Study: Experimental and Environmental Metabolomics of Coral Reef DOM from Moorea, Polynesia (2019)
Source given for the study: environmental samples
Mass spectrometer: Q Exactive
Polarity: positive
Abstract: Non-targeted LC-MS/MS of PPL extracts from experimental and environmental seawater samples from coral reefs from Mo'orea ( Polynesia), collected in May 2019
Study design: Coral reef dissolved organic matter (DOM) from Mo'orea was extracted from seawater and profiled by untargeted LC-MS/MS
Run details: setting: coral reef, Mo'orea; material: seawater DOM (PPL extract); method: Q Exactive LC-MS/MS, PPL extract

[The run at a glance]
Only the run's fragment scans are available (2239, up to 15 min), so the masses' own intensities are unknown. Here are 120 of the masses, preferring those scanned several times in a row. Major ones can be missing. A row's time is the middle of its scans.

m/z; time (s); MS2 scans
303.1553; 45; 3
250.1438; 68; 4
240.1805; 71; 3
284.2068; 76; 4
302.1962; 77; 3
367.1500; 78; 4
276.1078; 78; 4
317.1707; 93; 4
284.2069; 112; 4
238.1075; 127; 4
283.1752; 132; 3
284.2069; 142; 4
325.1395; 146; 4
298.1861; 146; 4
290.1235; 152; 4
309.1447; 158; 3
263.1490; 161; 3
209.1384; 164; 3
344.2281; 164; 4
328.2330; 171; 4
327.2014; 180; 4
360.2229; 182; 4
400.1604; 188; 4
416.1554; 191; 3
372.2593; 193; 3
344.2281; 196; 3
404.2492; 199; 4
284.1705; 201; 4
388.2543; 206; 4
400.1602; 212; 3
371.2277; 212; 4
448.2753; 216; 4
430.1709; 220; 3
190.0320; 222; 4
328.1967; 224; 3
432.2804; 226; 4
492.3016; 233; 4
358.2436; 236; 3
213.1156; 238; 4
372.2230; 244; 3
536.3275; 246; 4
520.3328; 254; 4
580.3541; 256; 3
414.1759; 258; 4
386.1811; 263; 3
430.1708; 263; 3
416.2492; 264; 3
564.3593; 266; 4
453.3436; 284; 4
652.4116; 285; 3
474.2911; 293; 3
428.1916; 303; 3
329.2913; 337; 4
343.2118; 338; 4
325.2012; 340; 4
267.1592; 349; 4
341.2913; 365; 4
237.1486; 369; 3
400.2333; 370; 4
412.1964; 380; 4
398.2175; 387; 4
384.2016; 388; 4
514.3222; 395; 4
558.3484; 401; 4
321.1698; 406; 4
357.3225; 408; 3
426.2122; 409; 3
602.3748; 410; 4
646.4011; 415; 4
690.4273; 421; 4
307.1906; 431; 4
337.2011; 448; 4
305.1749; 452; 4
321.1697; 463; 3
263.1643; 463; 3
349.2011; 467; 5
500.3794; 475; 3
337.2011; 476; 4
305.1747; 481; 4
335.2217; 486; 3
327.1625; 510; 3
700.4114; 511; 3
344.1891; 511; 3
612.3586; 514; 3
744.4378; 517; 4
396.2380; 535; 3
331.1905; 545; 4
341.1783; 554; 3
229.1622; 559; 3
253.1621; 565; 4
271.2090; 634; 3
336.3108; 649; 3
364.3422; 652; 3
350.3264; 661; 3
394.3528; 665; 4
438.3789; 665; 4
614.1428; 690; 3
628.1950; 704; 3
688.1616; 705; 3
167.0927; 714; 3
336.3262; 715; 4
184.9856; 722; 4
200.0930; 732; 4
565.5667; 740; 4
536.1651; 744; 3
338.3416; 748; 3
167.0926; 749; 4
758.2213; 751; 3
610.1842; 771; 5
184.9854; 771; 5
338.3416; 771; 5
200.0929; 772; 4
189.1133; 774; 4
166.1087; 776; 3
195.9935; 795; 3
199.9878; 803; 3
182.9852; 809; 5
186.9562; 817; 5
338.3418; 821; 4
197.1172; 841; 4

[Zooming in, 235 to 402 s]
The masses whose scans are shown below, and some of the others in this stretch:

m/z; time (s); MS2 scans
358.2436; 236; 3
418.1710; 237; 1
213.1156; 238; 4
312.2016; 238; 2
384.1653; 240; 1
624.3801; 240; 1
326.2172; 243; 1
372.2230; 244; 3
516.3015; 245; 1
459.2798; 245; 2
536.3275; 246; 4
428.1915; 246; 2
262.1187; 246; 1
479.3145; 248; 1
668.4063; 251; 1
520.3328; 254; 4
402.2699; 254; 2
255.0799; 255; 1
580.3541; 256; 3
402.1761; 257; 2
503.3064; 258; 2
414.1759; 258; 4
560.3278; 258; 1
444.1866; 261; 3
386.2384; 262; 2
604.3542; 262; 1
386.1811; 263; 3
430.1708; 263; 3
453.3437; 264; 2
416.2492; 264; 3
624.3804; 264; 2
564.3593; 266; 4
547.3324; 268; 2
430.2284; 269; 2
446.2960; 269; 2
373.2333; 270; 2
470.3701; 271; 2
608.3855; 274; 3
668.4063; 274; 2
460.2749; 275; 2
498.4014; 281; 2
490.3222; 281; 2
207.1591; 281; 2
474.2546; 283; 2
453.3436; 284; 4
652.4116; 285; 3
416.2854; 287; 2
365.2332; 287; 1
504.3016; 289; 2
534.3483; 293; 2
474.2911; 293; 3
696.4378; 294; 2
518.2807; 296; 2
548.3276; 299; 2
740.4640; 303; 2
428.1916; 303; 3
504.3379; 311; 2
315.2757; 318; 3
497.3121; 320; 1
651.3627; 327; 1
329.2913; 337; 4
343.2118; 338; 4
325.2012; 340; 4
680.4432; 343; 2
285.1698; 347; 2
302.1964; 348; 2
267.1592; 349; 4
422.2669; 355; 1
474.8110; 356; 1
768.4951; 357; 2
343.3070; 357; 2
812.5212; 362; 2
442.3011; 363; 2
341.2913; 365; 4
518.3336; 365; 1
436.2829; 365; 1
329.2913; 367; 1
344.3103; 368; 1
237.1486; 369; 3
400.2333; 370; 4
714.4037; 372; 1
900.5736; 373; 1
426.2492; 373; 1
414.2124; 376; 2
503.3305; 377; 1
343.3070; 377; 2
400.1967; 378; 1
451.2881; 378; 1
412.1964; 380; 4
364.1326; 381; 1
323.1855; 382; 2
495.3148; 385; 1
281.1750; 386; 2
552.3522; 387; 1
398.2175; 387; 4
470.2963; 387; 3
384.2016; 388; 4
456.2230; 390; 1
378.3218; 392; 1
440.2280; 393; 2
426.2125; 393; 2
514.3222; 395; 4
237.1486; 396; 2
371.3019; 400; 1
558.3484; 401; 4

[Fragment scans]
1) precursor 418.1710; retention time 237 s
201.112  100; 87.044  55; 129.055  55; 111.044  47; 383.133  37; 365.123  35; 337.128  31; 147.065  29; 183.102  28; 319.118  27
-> Tentative composition C18H28NO10+. Estimated probability 0.76.
Peak assignments: 383.133: C18H23O9+ (loss of H2O + NH3); 365.123: C18H21O8+ (loss of 2 H2O + NH3); 337.128: C17H21O7+; 319.118: C17H19O6+; 201.112: C10H17O4+; 183.102: C10H15O3+; 147.065: C6H11O4+; 129.055: C6H9O3+; 111.044: C6H7O2+; 87.044: C4H7O2+

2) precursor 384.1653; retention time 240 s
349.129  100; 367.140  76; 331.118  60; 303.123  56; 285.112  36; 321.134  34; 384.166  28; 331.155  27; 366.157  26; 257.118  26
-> Likely formula C18H22O8 ([M+NH4]+, ion C18H26NO8+). Estimated probability 0.98.
Peak assignments: 384.166: C18H26NO8+ precursor; 349.129: C18H21O7+ (loss of H2O + NH3); 331.118: C18H19O6+ (loss of 2 H2O + NH3); 321.134: C17H21O6+ (loss of CH5NO2); 303.123: C17H19O5+; 285.112: C17H17O4+; 257.118: C16H17O3+

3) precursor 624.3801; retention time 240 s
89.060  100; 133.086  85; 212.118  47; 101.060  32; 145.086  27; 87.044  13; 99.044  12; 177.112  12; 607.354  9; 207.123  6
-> Likely formula C26H54O15 ([M+NH4]+, ion C26H58NO15+). Estimated probability 0.95.
Peak assignments: 607.354: C26H55O15+ (loss of NH3); 207.123: C9H19O5+; 177.112: C8H17O4+; 145.086: C7H13O3+; 133.086: C6H13O3+; 101.060: C5H9O2+; 99.044: C5H7O2+; 89.060: C4H9O2+; 87.044: C4H7O2+

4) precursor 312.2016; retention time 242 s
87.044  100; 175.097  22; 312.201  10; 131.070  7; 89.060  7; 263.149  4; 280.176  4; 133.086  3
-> Likely formula C13H26O7 ([M+NH4]+, ion C13H30NO7+). Estimated probability 0.99. Class: Organooxygen compounds.
Peak assignments: 312.201: C13H30NO7+ precursor; 263.149: C12H23O6+; 131.070: C6H11O3+; 89.060: C4H9O2+; 87.044: C4H7O2+
Candidates for C13H26O7 [M+NH4]+, with the chance of each: COCCOCCOCCOCCOCCOC(C)=O: 0.18; 2-methoxy-1,4,7,10,13,16-hexaoxacyclooctadecane, COC1COCCOCCOCCOCCOCCO1: 0.07; COCCOCCOCCOCCOCCOCC=O: 0.03; none of these: 0.72

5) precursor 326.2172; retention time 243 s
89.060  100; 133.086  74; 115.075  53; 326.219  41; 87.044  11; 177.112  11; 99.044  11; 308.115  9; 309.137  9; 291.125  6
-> Likely formula C14H28O7 ([M+NH4]+, ion C14H32NO7+). Estimated probability 0.98.
Peak assignments: 326.219: C14H32NO7+ precursor; 177.112: C8H17O4+; 133.086: C6H13O3+; 115.075: C6H11O2+; 99.044: C5H7O2+; 89.060: C4H9O2+; 87.044: C4H7O2+
Candidates for C14H28O7 [M+NH4]+, with the chance of each: C=COCCOCCOCCOCCOCCOCCO: 0.13; 21-Crown-7, C1COCCOCCOCCOCCOCCOCCO1: 0.03; none of these: 0.84

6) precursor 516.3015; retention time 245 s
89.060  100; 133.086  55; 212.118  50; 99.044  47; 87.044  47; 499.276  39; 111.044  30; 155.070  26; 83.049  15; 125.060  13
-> Tentative composition C22H46NO12+. Estimated probability 0.69.
Peak assignments: 499.276: C22H43O12+ (loss of NH3); 155.070: C8H11O3+; 133.086: C6H13O3+; 125.060: C7H9O2+; 111.044: C6H7O2+; 99.044: C5H7O2+; 89.060: C4H9O2+; 87.044: C4H7O2+; 83.049: C5H7O+
Candidates for C22H42O12 [M+NH4]+, with the chance of each: OCCOCCOCCOCCOC1COC2C(OCCOCCOCCOCCO)COC12: 0.28; O=C(CCCCC(=O)OCCOCCOCCOCCO)OCCOCCOCCOCCO: 0.06; OCCOCCOCCOCCOCCOC1COC2C(OCCOCCOCCO)COC12 (in silico): 0.03; none of these: 0.63

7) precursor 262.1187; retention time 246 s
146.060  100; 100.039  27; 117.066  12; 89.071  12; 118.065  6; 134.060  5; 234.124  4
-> Likely formula C13H15N3O3 ([M+H]+, ion C13H16N3O3+). Estimated probability 0.78.
Peak assignments: 146.060: C9H8NO+; 134.060: C8H8NO+; 118.065: C8H8N+; 117.066: C4H9N2O2+; 100.039: C4H6NO2+; 89.071: C3H9N2O+

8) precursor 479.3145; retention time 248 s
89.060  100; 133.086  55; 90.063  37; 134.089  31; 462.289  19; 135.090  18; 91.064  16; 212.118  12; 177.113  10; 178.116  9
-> Neutral losses: NH3 to 462.289. By mass alone: 133.086 C6H13O3+, 89.060 C4H9O2+. Commonly read as 133.086 (polyethylene glycol unit), 89.060 (polyethylene glycol unit), though other structures fit.

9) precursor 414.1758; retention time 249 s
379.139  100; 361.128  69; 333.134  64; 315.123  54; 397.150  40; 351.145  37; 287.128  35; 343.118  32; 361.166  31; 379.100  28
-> The ion is C19H28NO9+. Estimated probability 1.00.
Peak assignments: 397.150: C19H25O9+ (loss of NH3); 379.139: C19H23O8+ (loss of H2O + NH3); 361.128: C19H21O7+ (loss of 2 H2O + NH3); 351.145: C18H23O7+ (loss of CH5NO2); 343.118: C19H19O6+; 333.134: C18H21O6+; 315.123: C18H19O5+; 287.128: C17H19O4+

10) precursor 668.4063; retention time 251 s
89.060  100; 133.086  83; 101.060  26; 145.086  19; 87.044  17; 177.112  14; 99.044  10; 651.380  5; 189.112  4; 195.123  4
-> Likely formula C28H58O16 ([M+NH4]+, ion C28H62NO16+). Estimated probability 0.96.
Peak assignments: 651.380: C28H59O16+ (loss of NH3); 195.123: C8H19O5+; 189.112: C9H17O4+; 177.112: C8H17O4+; 145.086: C7H13O3+; 133.086: C6H13O3+; 101.060: C5H9O2+; 99.044: C5H7O2+; 89.060: C4H9O2+; 87.044: C4H7O2+

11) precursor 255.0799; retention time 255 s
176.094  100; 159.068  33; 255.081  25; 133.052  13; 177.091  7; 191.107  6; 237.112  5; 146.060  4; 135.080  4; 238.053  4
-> Likely formula C11H14N2O3S ([M+H]+, ion C11H15N2O3S+). Estimated probability 0.88. Class: Indoles and derivatives.
Peak assignments: 255.081: C11H15N2O3S+ precursor; 177.091: C11H13O2+ (loss of H2N2OS); 176.094: C10H12N2O+•; 159.068: C10H9NO+•; 146.060: C9H8NO+; 135.080: C9H11O+; 133.052: C8H7NO+•

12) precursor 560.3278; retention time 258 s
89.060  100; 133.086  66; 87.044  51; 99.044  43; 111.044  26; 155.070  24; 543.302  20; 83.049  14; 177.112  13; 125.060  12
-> Likely formula C24H46O13 ([M+NH4]+, ion C24H50NO13+). Estimated probability 0.96.
Peak assignments: 543.302: C24H47O13+ (loss of NH3); 177.112: C8H17O4+; 155.070: C8H11O3+; 133.086: C6H13O3+; 125.060: C7H9O2+; 111.044: C6H7O2+; 99.044: C5H7O2+; 89.060: C4H9O2+; 87.044: C4H7O2+; 83.049: C5H7O+

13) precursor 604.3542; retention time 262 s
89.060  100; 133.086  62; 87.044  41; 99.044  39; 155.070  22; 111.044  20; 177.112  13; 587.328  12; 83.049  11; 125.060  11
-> Likely formula C26H50O14 ([M+NH4]+, ion C26H54NO14+). Estimated probability 0.97.
Peak assignments: 587.328: C26H51O14+ (loss of NH3); 177.112: C8H17O4+; 155.070: C8H11O3+; 133.086: C6H13O3+; 125.060: C7H9O2+; 111.044: C6H7O2+; 99.044: C5H7O2+; 89.060: C4H9O2+; 87.044: C4H7O2+; 83.049: C5H7O+

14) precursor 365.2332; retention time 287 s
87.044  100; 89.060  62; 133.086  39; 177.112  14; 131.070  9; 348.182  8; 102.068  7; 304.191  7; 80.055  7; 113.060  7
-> Tentative composition C21H33O5+. Estimated probability 0.61.
Peak assignments: 131.070: C6H11O3+; 113.060: C6H9O2+; 87.044: C4H7O2+

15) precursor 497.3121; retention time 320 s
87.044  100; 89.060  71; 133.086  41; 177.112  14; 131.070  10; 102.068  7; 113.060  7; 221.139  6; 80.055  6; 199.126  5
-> Formula candidates: C27H45O8+, score 0.18. By mass alone: 133.086 C6H13O3+, 131.070 C6H11O3+, 113.060 C6H9O2+, 89.060 C4H9O2+, 87.044 C4H7O2+. Commonly read as 133.086 (polyethylene glycol unit), 89.060 (polyethylene glycol unit), though other structures fit.

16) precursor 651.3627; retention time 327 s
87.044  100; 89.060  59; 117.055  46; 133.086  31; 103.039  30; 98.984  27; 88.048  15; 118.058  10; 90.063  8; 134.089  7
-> Likely formula C27H52O16 ([M+NH4]+, ion C27H56NO16+). What was isolated is the M+1 isotope of that ion. Estimated probability 0.89.

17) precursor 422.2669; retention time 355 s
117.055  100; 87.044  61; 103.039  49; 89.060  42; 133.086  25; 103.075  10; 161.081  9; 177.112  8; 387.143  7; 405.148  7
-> Formula candidates: C20H41NO6P+, score 0.48. By mass alone: 161.081 C7H13O4+, 133.086 C6H13O3+, 117.055 C5H9O3+, 103.075 C5H11O2+, 103.039 C4H7O3+, 89.060 C4H9O2+, 87.044 C4H7O2+. Commonly read as 133.086 (polyethylene glycol unit), 89.060 (polyethylene glycol unit), though other structures fit.

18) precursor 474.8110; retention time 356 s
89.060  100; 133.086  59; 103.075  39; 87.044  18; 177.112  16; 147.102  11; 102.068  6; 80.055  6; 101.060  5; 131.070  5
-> By mass alone: 147.102 C7H15O3+, 133.086 C6H13O3+, 103.075 C5H11O2+, 101.060 C5H9O2+, 89.060 C4H9O2+, 87.044 C4H7O2+. Commonly read as 133.086 (polyethylene glycol unit), 89.060 (polyethylene glycol unit), though other structures fit.

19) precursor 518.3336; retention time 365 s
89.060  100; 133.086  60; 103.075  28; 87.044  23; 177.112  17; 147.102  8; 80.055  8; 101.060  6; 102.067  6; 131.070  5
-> Tentative composition C26H48NO9+. This spectrum alone may not be enough to confirm it. Estimated probability 0.59.
Peak assignments: 177.112: C8H17O4+; 147.102: C7H15O3+; 133.086: C6H13O3+; 131.070: C6H11O3+; 103.075: C5H11O2+; 101.060: C5H9O2+; 89.060: C4H9O2+; 87.044: C4H7O2+

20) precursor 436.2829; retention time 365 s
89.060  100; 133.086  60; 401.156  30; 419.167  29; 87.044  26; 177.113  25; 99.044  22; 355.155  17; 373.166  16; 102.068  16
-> Formula candidates: C21H43NO6P+, score 0.14. By mass alone: 133.086 C6H13O3+, 99.044 C5H7O2+, 89.060 C4H9O2+, 87.044 C4H7O2+. Commonly read as 133.086 (polyethylene glycol unit), 89.060 (polyethylene glycol unit), though other structures fit.

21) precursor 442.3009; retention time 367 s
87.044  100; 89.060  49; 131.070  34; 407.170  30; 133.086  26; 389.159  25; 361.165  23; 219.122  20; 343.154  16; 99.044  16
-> Tentative composition C20H44NO9+. Estimated probability 0.53.
Peak assignments: 219.122: C10H19O5+; 133.086: C6H13O3+; 131.070: C6H11O3+; 99.044: C5H7O2+; 89.060: C4H9O2+; 87.044: C4H7O2+

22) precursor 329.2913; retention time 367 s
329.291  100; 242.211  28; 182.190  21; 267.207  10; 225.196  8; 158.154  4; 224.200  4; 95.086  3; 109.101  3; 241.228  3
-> Formula candidates: C17H37N4O2+, score 0.27. By mass alone: 158.154 C9H20NO+, 109.101 C8H13+, 95.086 C7H11+.

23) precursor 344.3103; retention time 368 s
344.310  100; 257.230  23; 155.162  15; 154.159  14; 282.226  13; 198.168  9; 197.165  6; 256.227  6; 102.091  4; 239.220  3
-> By mass alone: 154.159 C10H20N+, 102.091 C5H12NO+.

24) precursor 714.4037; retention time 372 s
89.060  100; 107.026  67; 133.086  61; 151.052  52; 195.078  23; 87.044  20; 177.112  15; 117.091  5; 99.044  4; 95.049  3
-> [M+NH4]+ of C30H61ClO15, probably OCCOCCOCCOCCOCCOCCOCCOCCOCCOCCOCCOCCOCCOCCOCCCl. Estimated probability 0.71.
Peak assignments: 195.078: C8H16ClO3+; 177.112: C8H17O4+; 151.052: C6H12ClO2+; 133.086: C6H13O3+; 117.091: C6H13O2+; 107.026: C4H8ClO+; 89.060: C4H9O2+; 87.044: C4H7O2+
Candidates for C30H61ClO15 [M+NH4]+, with the chance of each: OCCOCCOCCOCCOCCOCCOCCOCCOCCOCCOCCOCCOCCOCCOCCCl: 0.71; none of these: 0.29

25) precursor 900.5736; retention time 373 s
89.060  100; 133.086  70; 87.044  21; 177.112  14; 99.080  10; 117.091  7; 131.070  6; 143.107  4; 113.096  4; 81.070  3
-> Tentative composition C40H86NO20+. Estimated probability 0.51.
Peak assignments: 177.112: C8H17O4+; 143.107: C8H15O2+; 133.086: C6H13O3+; 131.070: C6H11O3+; 117.091: C6H13O2+; 113.096: C7H13O+; 99.080: C6H11O+; 89.060: C4H9O2+; 87.044: C4H7O2+

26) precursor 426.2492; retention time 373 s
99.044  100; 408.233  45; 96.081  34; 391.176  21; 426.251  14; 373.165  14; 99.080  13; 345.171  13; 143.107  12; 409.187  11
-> Tentative composition C22H36NO7+. This scan alone may not settle the call. Estimated probability 0.74.
Peak assignments: 426.251: C22H36NO7+ precursor; 345.171: C20H25O5+; 143.107: C8H15O2+; 99.080: C6H11O+; 99.044: C5H7O2+; 96.081: C6H10N+

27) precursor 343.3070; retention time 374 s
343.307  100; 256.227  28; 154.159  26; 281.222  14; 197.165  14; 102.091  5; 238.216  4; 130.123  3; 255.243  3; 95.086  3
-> Formula candidates: C18H39N4O2+, score 0.88. If right, neutral C18H38N4O2, [M+H]+. Under C18H39N4O2+: assigned product ions: 256.227 C15H30NO2+, 255.243 C15H31N2O+, 238.216 C15H28NO+, 197.165 C11H21N2O+, 154.159 C10H20N+, 130.123 C7H16NO+, 102.091 C5H12NO+, 95.086 C7H11+.

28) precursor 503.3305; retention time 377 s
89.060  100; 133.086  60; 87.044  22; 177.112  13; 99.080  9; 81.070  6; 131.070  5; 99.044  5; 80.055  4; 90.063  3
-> By mass alone: 133.086 C6H13O3+, 99.080 C6H11O+, 89.060 C4H9O2+, 87.044 C4H7O2+, 81.070 C6H9+. Commonly read as 133.086 (polyethylene glycol unit), 89.060 (polyethylene glycol unit), though other structures fit.

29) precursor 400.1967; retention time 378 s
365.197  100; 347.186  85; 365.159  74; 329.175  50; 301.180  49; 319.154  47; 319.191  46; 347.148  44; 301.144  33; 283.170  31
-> Likely formula C19H26O8 ([M+NH4]+, ion C19H30NO8+). Estimated probability 0.95.
Peak assignments: 365.159: C19H25O7+ (loss of H2O + NH3); 347.148: C19H23O6+ (loss of 2 H2O + NH3); 319.154: C18H23O5+; 301.144: C18H21O4+

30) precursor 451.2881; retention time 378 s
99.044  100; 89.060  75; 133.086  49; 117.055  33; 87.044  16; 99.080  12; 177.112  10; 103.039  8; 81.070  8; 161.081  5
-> By mass alone: 161.081 C7H13O4+, 133.086 C6H13O3+, 117.055 C5H9O3+, 103.039 C4H7O3+, 99.080 C6H11O+, 99.044 C5H7O2+, 89.060 C4H9O2+, 87.044 C4H7O2+, 81.070 C6H9+. Commonly read as 133.086 (polyethylene glycol unit), 89.060 (polyethylene glycol unit), though other structures fit.

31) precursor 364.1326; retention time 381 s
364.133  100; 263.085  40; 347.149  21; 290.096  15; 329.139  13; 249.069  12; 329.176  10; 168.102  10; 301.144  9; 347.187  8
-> Likely formula C17H21N3O4S ([M+H]+, ion C17H22N3O4S+). Estimated probability 0.81.
Peak assignments: 364.133: C17H22N3O4S+ precursor; 290.096: C14H16N3O2S+ (loss of C3H6O2); 263.085: C13H15N2O2S+; 249.069: C12H13N2O2S+; 168.102: C9H14NO2+

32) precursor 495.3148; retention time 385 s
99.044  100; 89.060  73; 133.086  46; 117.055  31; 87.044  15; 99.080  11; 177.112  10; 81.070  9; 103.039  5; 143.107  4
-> By mass alone: 133.086 C6H13O3+, 117.055 C5H9O3+, 103.039 C4H7O3+, 99.080 C6H11O+, 99.044 C5H7O2+, 89.060 C4H9O2+, 87.044 C4H7O2+, 81.070 C6H9+. Commonly read as 133.086 (polyethylene glycol unit), 89.060 (polyethylene glycol unit), though other structures fit.

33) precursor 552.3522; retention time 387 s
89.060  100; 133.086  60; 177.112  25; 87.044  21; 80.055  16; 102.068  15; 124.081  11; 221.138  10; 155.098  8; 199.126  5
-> Tentative composition C30H50NO8+. This spectrum alone may not be enough to confirm it. Estimated probability 0.63.
Peak assignments: 87.044: C4H7O2+

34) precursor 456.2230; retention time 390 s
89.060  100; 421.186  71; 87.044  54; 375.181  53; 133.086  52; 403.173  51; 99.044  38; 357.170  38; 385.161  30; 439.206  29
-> Tentative composition C22H34NO9+. Estimated probability 0.84.
Peak assignments: 421.186: C22H29O8+ (loss of H2O + NH3); 375.181: C21H27O6+; 357.170: C21H25O5+; 133.086: C6H13O3+; 99.044: C5H7O2+; 89.060: C4H9O2+; 87.044: C4H7O2+

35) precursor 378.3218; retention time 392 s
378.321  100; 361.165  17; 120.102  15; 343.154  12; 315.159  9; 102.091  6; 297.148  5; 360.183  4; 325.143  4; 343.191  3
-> By mass alone: 120.102 C5H14NO2+, 102.091 C5H12NO+.

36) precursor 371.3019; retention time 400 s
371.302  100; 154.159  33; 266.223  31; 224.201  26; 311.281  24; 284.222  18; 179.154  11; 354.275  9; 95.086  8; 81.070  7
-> The ion is C19H39N4O3+. Estimated probability 0.97.
Peak assignments: 371.302: C19H39N4O3+ precursor; 354.275: C19H36N3O3+ (loss of NH3); 311.281: C17H35N4O+ (loss of C2H4O2); 284.222: C16H30NO3+ (loss of C3H9N3); 266.223: C15H28N3O+; 224.201: C14H26NO+; 179.154: C11H19N2+; 154.159: C10H20N+; 95.086: C7H11+; 81.070: C6H9+

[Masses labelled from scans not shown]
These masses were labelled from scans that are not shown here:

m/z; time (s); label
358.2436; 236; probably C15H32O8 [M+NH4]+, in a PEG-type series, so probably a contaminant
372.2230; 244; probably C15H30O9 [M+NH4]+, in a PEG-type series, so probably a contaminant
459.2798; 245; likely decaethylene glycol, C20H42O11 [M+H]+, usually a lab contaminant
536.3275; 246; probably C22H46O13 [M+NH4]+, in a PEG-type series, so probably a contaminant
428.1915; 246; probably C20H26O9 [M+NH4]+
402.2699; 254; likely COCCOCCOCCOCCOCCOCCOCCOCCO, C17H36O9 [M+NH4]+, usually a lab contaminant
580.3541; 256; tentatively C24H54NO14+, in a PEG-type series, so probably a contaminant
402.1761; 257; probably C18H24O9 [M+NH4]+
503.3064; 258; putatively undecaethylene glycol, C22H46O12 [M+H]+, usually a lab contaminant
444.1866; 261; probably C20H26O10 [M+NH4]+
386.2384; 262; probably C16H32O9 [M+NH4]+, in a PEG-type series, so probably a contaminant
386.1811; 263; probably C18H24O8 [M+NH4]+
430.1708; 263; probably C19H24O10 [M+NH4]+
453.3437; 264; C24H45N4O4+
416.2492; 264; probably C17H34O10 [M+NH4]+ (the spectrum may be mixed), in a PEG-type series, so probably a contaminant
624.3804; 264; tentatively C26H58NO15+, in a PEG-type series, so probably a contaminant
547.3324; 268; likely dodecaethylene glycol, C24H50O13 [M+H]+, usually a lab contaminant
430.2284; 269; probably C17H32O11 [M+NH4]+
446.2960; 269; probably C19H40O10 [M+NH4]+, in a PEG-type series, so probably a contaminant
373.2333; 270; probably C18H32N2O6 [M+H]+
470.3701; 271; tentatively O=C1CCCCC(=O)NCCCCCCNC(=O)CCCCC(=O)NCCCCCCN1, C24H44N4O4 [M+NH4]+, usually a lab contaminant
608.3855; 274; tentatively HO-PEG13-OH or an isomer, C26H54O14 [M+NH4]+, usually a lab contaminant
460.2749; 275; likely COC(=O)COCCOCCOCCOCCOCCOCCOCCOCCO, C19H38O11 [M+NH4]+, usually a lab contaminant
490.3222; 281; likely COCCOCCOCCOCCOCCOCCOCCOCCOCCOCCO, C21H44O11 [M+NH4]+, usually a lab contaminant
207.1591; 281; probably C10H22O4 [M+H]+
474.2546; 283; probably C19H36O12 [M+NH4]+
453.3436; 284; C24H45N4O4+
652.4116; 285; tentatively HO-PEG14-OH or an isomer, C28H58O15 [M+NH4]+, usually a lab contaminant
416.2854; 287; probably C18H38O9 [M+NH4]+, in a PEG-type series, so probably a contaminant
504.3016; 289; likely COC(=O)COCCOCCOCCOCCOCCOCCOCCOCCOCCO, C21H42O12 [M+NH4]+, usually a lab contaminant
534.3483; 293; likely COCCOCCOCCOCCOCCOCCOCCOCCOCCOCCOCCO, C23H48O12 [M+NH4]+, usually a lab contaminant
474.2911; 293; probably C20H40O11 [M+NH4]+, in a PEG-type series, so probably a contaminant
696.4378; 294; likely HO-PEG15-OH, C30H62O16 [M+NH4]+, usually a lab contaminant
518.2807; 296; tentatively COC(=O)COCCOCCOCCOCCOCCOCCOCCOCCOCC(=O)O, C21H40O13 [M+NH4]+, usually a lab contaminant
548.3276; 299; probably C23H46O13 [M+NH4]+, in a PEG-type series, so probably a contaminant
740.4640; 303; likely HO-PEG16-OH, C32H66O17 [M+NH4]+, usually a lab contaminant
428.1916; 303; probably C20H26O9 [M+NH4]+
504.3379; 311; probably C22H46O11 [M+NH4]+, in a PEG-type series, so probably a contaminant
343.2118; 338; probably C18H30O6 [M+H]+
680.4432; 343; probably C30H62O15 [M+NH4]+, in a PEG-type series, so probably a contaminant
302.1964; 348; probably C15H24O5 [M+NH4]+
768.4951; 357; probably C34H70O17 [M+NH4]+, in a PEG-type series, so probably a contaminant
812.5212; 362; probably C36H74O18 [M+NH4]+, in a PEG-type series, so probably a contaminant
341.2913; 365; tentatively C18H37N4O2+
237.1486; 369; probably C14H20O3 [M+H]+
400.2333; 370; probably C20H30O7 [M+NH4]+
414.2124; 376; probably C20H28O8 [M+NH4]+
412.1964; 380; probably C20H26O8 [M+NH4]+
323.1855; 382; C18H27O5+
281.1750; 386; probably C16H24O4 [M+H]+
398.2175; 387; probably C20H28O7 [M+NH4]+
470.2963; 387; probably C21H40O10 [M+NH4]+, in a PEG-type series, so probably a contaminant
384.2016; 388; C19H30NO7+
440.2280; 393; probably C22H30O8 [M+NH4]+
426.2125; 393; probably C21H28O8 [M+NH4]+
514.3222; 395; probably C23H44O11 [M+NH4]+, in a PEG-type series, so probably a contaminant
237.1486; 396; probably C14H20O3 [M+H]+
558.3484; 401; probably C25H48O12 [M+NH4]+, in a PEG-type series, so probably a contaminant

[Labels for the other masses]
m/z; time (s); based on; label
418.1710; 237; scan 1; tentatively C18H28NO10+
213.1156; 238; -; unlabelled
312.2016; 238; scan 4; probably C13H26O7 [M+NH4]+
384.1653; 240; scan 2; probably C18H22O8 [M+NH4]+
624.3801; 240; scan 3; probably C26H54O15 [M+NH4]+, in a PEG-type series, so probably a contaminant
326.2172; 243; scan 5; probably C14H28O7 [M+NH4]+, in a PEG-type series, so probably a contaminant
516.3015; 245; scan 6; tentatively C22H46NO12+
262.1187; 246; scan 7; probably C13H15N3O3 [M+H]+
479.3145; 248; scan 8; unlabelled
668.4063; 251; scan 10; probably C28H58O16 [M+NH4]+, in a PEG-type series, so probably a contaminant
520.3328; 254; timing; probably [M+NH4]+ of the molecule that gives 503.3064 (putatively undecaethylene glycol), usually a lab contaminant
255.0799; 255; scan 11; probably C11H14N2O3S [M+H]+
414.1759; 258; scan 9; C19H28NO9+
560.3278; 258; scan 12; probably C24H46O13 [M+NH4]+
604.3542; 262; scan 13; probably C26H50O14 [M+NH4]+
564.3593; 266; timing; probably [M+NH4]+ of the molecule that gives 547.3324 (likely dodecaethylene glycol), usually a lab contaminant
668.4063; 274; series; probably an ethoxylated polymer, in a series with steps of C2H4O
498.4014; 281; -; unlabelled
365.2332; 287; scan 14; tentatively C21H33O5+
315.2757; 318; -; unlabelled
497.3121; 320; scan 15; unlabelled
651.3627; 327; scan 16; perhaps an isotope peak of C27H56NO16+
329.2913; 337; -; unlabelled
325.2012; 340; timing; probably [M+H-H2O]+ of the molecule that gives 343.2118 (C18H30O6)
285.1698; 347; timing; probably [M+H]+ of the molecule that gives 302.1964 (C15H24O5)
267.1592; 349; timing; probably [M+H-H2O]+ of the molecule that gives 302.1964 (C15H24O5)
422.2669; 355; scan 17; unlabelled
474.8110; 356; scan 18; unlabelled
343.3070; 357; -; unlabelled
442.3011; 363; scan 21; tentatively C20H44NO9+, in a PEG-type series, so probably a contaminant
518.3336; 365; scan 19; tentatively C26H48NO9+
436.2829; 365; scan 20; unlabelled
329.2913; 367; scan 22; unlabelled
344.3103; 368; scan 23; unlabelled
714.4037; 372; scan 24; likely OCCOCCOCCOCCOCCOCCOCCOCCOCCOCCOCCOCCOCCOCCOCCCl, C30H61ClO15 [M+NH4]+, usually a lab contaminant
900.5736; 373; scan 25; tentatively C40H86NO20+, in a PEG-type series, so probably a contaminant
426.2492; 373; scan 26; tentatively C22H36NO7+
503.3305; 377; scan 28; unlabelled
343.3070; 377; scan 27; unlabelled
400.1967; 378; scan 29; probably C19H26O8 [M+NH4]+
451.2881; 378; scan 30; unlabelled
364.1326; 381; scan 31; probably C17H21N3O4S [M+H]+
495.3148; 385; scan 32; unlabelled
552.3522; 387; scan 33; tentatively C30H50NO8+
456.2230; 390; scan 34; tentatively C22H34NO9+
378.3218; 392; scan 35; unlabelled
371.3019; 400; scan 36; C19H39N4O3+

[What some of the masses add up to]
- At 258 s, 2 masses probably come from one molecule, putatively undecaethylene glycol (C22H46O12), usually a lab contaminant: 503.3064 [M+H]+ and 520.3328 [M+NH4]+.
- At 268 s, 2 masses probably come from one molecule, likely dodecaethylene glycol (C24H50O13), usually a lab contaminant: 547.3324 [M+H]+ and 564.3593 [M+NH4]+.
- At 338 s, 2 masses probably come from one molecule, C18H30O6: 343.2118 [M+H]+ and 325.2012 [M+H-H2O]+.
- At 348 s, 3 masses probably come from one molecule, C15H24O5: 302.1964 [M+NH4]+, 285.1698 [M+H]+ and 267.1592 [M+H-H2O]+.